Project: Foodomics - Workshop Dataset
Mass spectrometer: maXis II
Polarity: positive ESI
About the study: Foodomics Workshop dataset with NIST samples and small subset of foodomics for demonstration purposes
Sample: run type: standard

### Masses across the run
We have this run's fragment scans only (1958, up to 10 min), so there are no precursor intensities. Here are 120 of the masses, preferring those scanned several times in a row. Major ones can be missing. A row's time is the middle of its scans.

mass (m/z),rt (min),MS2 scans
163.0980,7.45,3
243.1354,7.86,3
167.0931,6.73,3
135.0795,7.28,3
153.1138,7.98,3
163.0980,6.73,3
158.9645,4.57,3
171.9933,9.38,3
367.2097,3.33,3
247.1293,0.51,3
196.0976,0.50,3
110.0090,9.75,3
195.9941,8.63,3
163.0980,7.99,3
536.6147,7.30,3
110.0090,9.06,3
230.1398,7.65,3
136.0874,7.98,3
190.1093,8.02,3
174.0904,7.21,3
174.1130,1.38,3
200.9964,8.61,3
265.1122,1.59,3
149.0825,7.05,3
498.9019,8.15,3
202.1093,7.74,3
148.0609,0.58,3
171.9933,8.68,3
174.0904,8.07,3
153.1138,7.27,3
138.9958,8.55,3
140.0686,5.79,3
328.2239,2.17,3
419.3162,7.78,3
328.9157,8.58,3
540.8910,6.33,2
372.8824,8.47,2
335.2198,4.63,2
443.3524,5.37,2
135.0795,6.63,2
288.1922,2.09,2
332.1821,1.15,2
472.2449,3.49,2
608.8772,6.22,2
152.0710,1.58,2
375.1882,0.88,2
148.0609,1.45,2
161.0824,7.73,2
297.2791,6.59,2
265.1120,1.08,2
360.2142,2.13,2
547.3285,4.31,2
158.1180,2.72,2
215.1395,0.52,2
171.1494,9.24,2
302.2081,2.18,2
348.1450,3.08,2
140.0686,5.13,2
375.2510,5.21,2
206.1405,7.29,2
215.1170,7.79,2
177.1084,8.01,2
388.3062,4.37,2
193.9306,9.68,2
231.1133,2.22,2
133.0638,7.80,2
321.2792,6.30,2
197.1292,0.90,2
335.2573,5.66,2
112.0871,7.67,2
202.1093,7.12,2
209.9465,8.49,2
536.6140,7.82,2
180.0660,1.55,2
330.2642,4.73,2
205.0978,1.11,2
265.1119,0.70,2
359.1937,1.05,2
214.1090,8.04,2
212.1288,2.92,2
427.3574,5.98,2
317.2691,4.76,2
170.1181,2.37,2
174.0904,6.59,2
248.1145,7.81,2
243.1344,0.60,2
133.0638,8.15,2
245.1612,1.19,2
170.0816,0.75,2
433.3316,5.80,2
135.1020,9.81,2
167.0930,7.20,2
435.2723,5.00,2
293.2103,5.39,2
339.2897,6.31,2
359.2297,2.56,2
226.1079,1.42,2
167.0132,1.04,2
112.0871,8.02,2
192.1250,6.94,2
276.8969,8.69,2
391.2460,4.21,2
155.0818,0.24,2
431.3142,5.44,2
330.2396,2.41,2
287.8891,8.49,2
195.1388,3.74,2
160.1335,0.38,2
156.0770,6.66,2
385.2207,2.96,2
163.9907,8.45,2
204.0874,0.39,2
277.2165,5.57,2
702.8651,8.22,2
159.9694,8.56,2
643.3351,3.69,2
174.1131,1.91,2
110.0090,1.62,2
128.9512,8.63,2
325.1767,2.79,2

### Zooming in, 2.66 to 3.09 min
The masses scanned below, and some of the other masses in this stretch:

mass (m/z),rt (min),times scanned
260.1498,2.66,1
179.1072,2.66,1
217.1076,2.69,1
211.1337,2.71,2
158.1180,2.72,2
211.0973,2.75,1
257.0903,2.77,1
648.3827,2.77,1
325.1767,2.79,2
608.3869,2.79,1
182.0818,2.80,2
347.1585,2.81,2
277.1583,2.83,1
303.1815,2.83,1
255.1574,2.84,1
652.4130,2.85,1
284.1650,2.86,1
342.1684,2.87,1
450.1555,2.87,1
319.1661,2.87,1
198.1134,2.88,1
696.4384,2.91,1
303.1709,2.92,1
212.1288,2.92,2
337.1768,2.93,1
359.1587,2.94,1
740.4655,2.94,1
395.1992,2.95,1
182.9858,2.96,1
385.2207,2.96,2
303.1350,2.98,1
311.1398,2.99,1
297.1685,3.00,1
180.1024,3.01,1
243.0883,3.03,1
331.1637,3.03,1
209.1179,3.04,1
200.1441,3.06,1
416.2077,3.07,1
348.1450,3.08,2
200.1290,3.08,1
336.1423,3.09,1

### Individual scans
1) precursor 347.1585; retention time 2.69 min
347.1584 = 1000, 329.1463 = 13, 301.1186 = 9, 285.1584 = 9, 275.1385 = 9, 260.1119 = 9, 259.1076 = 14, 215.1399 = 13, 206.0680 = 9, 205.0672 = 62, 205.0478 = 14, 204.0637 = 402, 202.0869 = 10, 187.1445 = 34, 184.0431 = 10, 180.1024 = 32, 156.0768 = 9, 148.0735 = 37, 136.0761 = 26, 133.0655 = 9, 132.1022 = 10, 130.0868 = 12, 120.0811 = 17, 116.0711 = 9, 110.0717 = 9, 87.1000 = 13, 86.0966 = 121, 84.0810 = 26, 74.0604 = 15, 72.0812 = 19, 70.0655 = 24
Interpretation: Small ions: 136.0761 C8H10NO+, 86.0966 C5H12N+, 84.0810 C5H10N+, 70.0655 C4H8N+. Candidate ion formulas, none certain: C16H24N2NaO5+, score 0.28.

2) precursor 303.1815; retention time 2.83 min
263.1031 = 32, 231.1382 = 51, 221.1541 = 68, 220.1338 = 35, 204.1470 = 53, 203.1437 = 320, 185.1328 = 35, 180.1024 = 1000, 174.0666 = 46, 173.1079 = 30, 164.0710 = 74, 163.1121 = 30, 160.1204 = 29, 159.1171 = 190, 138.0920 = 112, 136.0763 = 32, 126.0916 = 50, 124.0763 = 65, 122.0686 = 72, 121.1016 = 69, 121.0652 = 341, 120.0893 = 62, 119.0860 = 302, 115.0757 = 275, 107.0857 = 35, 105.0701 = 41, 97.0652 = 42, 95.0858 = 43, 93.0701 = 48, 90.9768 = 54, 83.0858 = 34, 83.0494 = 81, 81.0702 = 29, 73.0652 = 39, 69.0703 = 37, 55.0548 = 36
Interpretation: Small ions: 159.1171 C12H15+, 138.0920 C8H12NO+, 126.0916 C7H12NO+, 124.0763 C7H10NO+, 121.1016 C9H13+, 115.0757 C6H11O2+, 83.0494 C5H7O+. Candidate ion formulas, none certain: C16H23N4O2+, score 0.31.

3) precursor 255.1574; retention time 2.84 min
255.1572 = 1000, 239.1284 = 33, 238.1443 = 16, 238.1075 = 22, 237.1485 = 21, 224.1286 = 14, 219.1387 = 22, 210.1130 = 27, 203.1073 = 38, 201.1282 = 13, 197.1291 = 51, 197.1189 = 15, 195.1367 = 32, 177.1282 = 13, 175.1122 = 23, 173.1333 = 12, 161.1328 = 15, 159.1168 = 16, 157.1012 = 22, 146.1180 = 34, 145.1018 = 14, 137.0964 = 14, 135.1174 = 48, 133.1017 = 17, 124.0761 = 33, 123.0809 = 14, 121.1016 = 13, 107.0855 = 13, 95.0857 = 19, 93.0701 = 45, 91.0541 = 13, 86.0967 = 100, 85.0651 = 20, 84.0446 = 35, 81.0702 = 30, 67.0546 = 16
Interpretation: Precursor loses C2H4O2 to 195.1367. Small ions: 161.1328 C12H17+, 146.1180 C7H16NO2+, 107.0855 C8H11+, 95.0857 C7H11+, 93.0701 C7H9+, 91.0541 C7H7+, 86.0967 C5H12N+, 85.0651 C5H9O+.

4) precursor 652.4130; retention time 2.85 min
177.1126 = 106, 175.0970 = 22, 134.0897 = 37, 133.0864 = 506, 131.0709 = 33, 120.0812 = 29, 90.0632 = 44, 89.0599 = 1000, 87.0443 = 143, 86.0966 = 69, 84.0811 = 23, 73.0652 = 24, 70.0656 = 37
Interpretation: Best ion formula, uncertain: C28H62NO15+.
Peak assignments:
  87.0443 C4H7O2+
  89.0599 C4H9O2+
  133.0864 C6H13O3+
  177.1126 C8H17O4+

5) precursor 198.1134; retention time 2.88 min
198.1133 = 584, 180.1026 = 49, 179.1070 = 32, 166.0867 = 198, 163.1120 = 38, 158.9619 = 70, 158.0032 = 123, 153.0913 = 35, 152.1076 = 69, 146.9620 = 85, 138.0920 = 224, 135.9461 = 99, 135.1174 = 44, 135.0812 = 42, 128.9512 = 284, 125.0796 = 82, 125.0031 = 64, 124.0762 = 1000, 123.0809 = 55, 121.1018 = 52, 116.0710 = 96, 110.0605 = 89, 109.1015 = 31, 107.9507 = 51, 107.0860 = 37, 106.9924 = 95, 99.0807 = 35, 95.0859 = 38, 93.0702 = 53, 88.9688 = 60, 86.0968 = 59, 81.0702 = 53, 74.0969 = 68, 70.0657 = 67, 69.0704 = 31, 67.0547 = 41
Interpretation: C10H16NO3+; most likely C10H15NO3 as [M+H]+. No structure assigned.
Chance of each structure for C10H15NO3 [M+H]+:
  2-Carbomethoxytropinone, COC(=O)C1C(=O)CC2CCC1N2C 8%
  (4-ethyl-1-methyl-5-oxo-2H-pyrrol-2-yl) propanoate, CCC(=O)OC1C=C(CC)C(=O)N1C 3%
  other 89%
Peak assignments:
  67.0547 C5H7+
  70.0657 C4H8N+
  74.0969 C4H12N+
  81.0702 C6H9+
  86.0968 C5H12N+
  93.0702 C7H9+
  110.0605 C6H8NO+
  116.0710 C5H10NO2+
  121.1018 C9H13+
  123.0809 C8H11O+
  124.0762 C7H10NO+
  135.0812 C9H11O+
  138.0920 C8H12NO+
  152.1076 C9H14NO+
  166.0867 C9H12NO2+
  180.1026 C10H14NO2+
  198.1133 C10H16NO3+ precursor

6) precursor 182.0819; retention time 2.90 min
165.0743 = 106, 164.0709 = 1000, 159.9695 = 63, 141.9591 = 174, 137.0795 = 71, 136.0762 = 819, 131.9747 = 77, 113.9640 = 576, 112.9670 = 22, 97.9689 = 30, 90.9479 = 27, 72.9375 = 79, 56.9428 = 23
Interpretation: C9H12NO3+; most likely C9H11NO3 as [M+H]+. No structure assigned.
Peak assignments:
  136.0762 C8H10NO+
  164.0709 C9H10NO2+

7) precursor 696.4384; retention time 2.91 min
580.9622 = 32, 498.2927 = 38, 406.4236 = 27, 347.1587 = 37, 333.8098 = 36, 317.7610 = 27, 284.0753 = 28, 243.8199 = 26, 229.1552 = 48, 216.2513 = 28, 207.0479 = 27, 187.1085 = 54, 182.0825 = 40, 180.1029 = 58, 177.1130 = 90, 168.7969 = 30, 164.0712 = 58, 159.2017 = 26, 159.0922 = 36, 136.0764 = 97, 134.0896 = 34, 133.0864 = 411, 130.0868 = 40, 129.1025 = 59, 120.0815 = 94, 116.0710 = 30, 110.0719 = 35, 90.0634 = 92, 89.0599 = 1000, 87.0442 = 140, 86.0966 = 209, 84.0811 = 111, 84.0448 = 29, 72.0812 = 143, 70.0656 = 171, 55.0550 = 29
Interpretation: Best ion formula, uncertain: C30H66NO16+.
Peak assignments:
  87.0442 C4H7O2+
  89.0599 C4H9O2+
  133.0864 C6H13O3+
  164.0712 C9H10NO2+
  177.1130 C8H17O4+
  180.1029 C10H14NO2+

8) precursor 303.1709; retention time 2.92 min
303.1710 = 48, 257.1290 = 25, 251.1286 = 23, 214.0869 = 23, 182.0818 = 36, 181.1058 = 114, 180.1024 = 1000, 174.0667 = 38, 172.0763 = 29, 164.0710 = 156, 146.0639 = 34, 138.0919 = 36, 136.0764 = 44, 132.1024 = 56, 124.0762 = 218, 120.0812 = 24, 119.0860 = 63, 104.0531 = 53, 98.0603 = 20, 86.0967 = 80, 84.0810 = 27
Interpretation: Best ion formula, uncertain: C17H23N2O3+.
Peak assignments:
  86.0967 C5H12N+
  119.0860 C9H11+
  124.0762 C7H10NO+
  132.1024 C6H14NO2+
  136.0764 C8H10NO+
  164.0710 C9H10NO2+
  180.1024 C10H14NO2+
  303.1710 C17H23N2O3+ precursor

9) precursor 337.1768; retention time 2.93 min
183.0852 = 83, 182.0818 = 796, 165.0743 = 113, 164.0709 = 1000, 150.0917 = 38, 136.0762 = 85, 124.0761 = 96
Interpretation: C17H25N2O5+; most likely C17H24N2O5 as [M+H]+. No structure assigned. This ion alone may not settle the call.
Peak assignments:
  124.0761 C7H10NO+
  136.0762 C8H10NO+
  164.0709 C9H10NO2+
  182.0818 C9H12NO3+

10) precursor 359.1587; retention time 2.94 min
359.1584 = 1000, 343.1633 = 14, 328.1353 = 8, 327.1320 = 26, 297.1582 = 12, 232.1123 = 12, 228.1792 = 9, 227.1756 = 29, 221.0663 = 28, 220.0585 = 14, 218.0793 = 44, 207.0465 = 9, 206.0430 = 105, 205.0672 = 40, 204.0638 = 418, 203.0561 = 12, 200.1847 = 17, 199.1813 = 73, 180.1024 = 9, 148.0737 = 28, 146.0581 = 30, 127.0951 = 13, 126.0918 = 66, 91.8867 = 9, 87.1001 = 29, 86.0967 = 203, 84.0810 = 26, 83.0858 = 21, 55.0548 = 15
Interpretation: Appears at about the same time as scan 9, and the two masses fit one molecule, C17H24N2O5, as [M+H]+ there and [M+Na]+ here. That would make the ion C17H24N2NaO5+.
Peak assignments:
  83.0858 C6H11+
  84.0810 C5H10N+
  86.0967 C5H12N+
  126.0918 C7H12NO+
  146.0581 C7H9NNaO+
  148.0737 C7H11NNaO+
  204.0638 C9H11NNaO3+
  206.0430 C8H9NNaO4+
  218.0793 C10H13NNaO3+
  327.1320 C16H20N2NaO4+
  359.1584 C17H24N2NaO5+ precursor

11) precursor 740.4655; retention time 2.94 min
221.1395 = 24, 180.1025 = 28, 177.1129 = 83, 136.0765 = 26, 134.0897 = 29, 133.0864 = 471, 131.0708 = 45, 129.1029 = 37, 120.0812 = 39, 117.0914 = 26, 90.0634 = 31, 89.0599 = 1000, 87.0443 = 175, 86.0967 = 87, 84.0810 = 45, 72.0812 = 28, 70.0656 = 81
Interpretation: [M+NH4]+ of C32H66O17, probably HO-PEG16-OH, OCCOCCOCCOCCOCCOCCOCCOCCOCCOCCOCCOCCOCCOCCOCCOCCO. Likely class: Organooxygen compounds.
Chance of each structure for C32H66O17 [M+NH4]+:
  HO-PEG16-OH, OCCOCCOCCOCCOCCOCCOCCOCCOCCOCCOCCOCCOCCOCCOCCOCCO 82%
  other 18%
Peak assignments:
  87.0443 C4H7O2+
  89.0599 C4H9O2+ (*CCOCCO)
  131.0708 C6H11O3+
  133.0864 C6H13O3+ (*CCOCCOCCO)
  177.1129 C8H17O4+ (*CCOCCOCCOCCO)

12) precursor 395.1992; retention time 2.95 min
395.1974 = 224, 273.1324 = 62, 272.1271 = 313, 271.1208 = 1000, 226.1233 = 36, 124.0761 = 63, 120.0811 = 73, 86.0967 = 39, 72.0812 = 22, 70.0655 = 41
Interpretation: Best ion formula, uncertain: C23H27N2O4+.
Peak assignments:
  70.0655 C4H8N+
  120.0811 C8H10N+
  124.0761 C7H10NO+
  271.1208 C16H17NO3+•
  395.1974 C23H27N2O4+ precursor

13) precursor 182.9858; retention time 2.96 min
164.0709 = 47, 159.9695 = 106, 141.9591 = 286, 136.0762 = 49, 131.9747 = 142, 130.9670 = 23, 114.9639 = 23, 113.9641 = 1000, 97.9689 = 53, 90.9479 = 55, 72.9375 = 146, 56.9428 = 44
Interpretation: Reads as inorganic or metal-containing ion.

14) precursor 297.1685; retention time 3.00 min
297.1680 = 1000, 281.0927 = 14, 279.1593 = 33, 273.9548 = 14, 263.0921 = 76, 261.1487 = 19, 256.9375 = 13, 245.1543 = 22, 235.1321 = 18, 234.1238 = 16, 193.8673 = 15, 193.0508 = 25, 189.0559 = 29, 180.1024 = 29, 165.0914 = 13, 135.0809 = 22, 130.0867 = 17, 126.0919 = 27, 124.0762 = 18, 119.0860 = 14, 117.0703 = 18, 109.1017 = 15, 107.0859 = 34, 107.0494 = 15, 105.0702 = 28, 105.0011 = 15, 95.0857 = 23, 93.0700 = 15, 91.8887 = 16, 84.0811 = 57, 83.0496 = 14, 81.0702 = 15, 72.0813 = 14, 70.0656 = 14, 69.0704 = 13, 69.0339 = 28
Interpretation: Precursor loses H2O to 279.1593, 2 H2O to 261.1487. Small ions: 135.0809 C9H11O+, 130.0867 C6H12NO2+, 126.0919 C7H12NO+, 124.0762 C7H10NO+, 119.0860 C9H11+, 117.0703 C9H9+, 109.1017 C8H13+, 107.0859 C8H11+, 107.0494 C7H7O+, 105.0702 C8H9+, 95.0857 C7H11+, 93.0700 C7H9+, 84.0811 C5H10N+, 83.0496 C5H7O+, 81.0702 C6H9+, 72.0813 C4H10N+, 70.0656 C4H8N+, 69.0704 C5H9+, 69.0339 C4H5O+.

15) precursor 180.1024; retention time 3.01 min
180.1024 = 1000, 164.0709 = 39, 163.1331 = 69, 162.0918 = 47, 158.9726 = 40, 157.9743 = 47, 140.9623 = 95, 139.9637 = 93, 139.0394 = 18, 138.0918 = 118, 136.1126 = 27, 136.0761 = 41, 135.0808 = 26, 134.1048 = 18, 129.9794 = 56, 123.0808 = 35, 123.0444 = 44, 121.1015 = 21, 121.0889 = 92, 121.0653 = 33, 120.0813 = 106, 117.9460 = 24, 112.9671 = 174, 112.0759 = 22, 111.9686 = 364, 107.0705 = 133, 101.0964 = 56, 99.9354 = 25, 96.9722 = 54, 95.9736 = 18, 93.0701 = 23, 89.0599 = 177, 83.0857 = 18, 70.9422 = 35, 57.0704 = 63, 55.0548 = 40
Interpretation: C10H14NO2+; most likely C10H13NO2 as [M+H]+. No structure assigned.

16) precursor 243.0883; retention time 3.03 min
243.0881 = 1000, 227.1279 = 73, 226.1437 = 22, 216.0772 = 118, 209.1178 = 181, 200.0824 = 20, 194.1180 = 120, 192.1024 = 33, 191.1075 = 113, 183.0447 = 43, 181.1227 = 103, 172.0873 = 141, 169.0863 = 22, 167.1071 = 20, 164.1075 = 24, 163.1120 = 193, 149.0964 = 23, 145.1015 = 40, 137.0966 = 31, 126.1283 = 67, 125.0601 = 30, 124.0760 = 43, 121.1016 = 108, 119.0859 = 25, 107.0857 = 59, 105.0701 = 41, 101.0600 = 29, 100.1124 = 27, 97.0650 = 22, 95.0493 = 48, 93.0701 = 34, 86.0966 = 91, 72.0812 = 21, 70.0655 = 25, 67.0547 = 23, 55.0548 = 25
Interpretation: Precursor loses HCN to 216.0772, HNCO to 200.0824. Small ions: 172.0873 C10H10N3+, 164.1075 C10H14NO+, 163.1120 C11H15O+, 149.0964 C10H13O+, 137.0966 C9H13O+, 126.1283 C8H16N+, 125.0601 C7H9O2+, 124.0760 C7H10NO+, 121.1016 C9H13+, 119.0859 C9H11+, 107.0857 C8H11+, 105.0701 C8H9+, 101.0600 C5H9O2+, 100.1124 C6H14N+, 97.0650 C6H9O+, 95.0493 C6H7O+, 93.0701 C7H9+, 86.0966 C5H12N+, 72.0812 C4H10N+, 70.0655 C4H8N+, 67.0547 C5H7+, 55.0548 C4H7+.

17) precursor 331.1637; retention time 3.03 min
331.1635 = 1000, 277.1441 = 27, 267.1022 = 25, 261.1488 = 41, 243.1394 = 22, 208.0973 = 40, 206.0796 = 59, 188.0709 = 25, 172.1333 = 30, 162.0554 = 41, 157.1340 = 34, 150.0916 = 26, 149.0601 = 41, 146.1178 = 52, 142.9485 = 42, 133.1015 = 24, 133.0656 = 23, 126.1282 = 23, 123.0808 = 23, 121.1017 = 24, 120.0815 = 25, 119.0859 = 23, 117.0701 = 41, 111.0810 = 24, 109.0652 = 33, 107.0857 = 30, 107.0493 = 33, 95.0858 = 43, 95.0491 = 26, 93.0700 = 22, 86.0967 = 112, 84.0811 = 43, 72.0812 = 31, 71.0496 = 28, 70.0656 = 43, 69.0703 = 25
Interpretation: Small ions: 157.1340 C8H17N2O+, 150.0916 C9H12NO+, 146.1178 C7H16NO2+, 133.1015 C10H13+, 126.1282 C8H16N+, 123.0808 C8H11O+, 121.1017 C9H13+, 120.0815 C8H10N+, 119.0859 C9H11+, 117.0701 C9H9+, 111.0810 C7H11O+, 109.0652 C7H9O+, 107.0857 C8H11+, 107.0493 C7H7O+, 95.0858 C7H11+, 95.0491 C6H7O+, 93.0700 C7H9+, 86.0967 C5H12N+, 84.0811 C5H10N+, 72.0812 C4H10N+, 71.0496 C4H7O+, 70.0656 C4H8N+, 69.0703 C5H9+.

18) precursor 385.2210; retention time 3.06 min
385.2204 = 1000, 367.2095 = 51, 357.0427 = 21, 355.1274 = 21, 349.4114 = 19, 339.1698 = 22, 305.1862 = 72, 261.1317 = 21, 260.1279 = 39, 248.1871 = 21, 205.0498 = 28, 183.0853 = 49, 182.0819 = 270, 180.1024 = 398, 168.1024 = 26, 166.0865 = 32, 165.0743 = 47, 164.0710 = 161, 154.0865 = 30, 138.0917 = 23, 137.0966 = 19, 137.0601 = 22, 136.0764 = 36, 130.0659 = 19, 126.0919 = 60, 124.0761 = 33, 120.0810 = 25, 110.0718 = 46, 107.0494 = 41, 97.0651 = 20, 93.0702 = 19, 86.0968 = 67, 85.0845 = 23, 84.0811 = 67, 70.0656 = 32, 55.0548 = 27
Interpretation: Small ions: 154.0865 C8H12NO2+, 138.0917 C8H12NO+, 136.0764 C8H10NO+, 126.0919 C7H12NO+, 124.0761 C7H10NO+, 120.0810 C8H10N+, 110.0718 C5H8N3+, 107.0494 C7H7O+, 97.0651 C6H9O+, 86.0968 C5H12N+, 84.0811 C5H10N+, 70.0656 C4H8N+, 55.0548 C4H7+. Candidate ion formulas, none certain: C16H29N6O5+, score 0.31.

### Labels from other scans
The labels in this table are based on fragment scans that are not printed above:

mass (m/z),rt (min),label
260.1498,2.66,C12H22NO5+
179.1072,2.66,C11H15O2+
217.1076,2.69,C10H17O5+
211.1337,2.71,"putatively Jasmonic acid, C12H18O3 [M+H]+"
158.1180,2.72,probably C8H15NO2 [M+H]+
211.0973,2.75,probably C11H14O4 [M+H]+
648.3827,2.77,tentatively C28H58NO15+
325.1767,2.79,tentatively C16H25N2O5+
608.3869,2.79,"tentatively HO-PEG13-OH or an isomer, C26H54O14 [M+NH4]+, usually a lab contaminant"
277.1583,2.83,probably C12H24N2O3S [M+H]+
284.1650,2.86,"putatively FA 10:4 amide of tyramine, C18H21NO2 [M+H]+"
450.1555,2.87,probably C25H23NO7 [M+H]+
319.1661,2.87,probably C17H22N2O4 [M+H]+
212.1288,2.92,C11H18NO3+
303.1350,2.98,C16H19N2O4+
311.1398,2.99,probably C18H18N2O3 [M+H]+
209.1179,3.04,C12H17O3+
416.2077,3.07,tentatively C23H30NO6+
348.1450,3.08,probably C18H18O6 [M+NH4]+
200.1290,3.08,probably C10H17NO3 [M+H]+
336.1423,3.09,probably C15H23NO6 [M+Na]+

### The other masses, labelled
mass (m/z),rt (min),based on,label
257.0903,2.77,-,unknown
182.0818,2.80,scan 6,probably C9H11NO3 [M+H]+
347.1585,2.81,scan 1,unknown
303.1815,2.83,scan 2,unknown
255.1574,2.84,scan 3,unknown
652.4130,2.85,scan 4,"tentatively C28H62NO15+, in a PEG-type series, so probably a contaminant"
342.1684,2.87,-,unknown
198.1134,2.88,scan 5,probably C10H15NO3 [M+H]+
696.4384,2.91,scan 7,"tentatively C30H66NO16+, in a PEG-type series, so probably a contaminant"
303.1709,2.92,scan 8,tentatively C17H23N2O3+
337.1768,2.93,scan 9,probably C17H24N2O5 [M+H]+
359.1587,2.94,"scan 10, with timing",probably [M+Na]+ of the molecule that gives 337.1768 (C17H24N2O5)
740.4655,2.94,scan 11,"likely HO-PEG16-OH, C32H66O17 [M+NH4]+, usually a lab contaminant"
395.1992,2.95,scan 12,tentatively C23H27N2O4+
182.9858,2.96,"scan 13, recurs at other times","probably an inorganic or metal-containing ion (perhaps background, or a peak's tail)"
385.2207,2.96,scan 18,unknown
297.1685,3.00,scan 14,unknown
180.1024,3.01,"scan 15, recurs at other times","probably C10H13NO2 [M+H]+ (perhaps background, or a peak's tail)"
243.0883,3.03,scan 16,unknown
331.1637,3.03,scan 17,unknown
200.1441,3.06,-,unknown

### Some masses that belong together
- At 2.93 min, 2 masses probably come from one molecule, C17H24N2O5: 337.1768 [M+H]+ and 359.1587 [M+Na]+.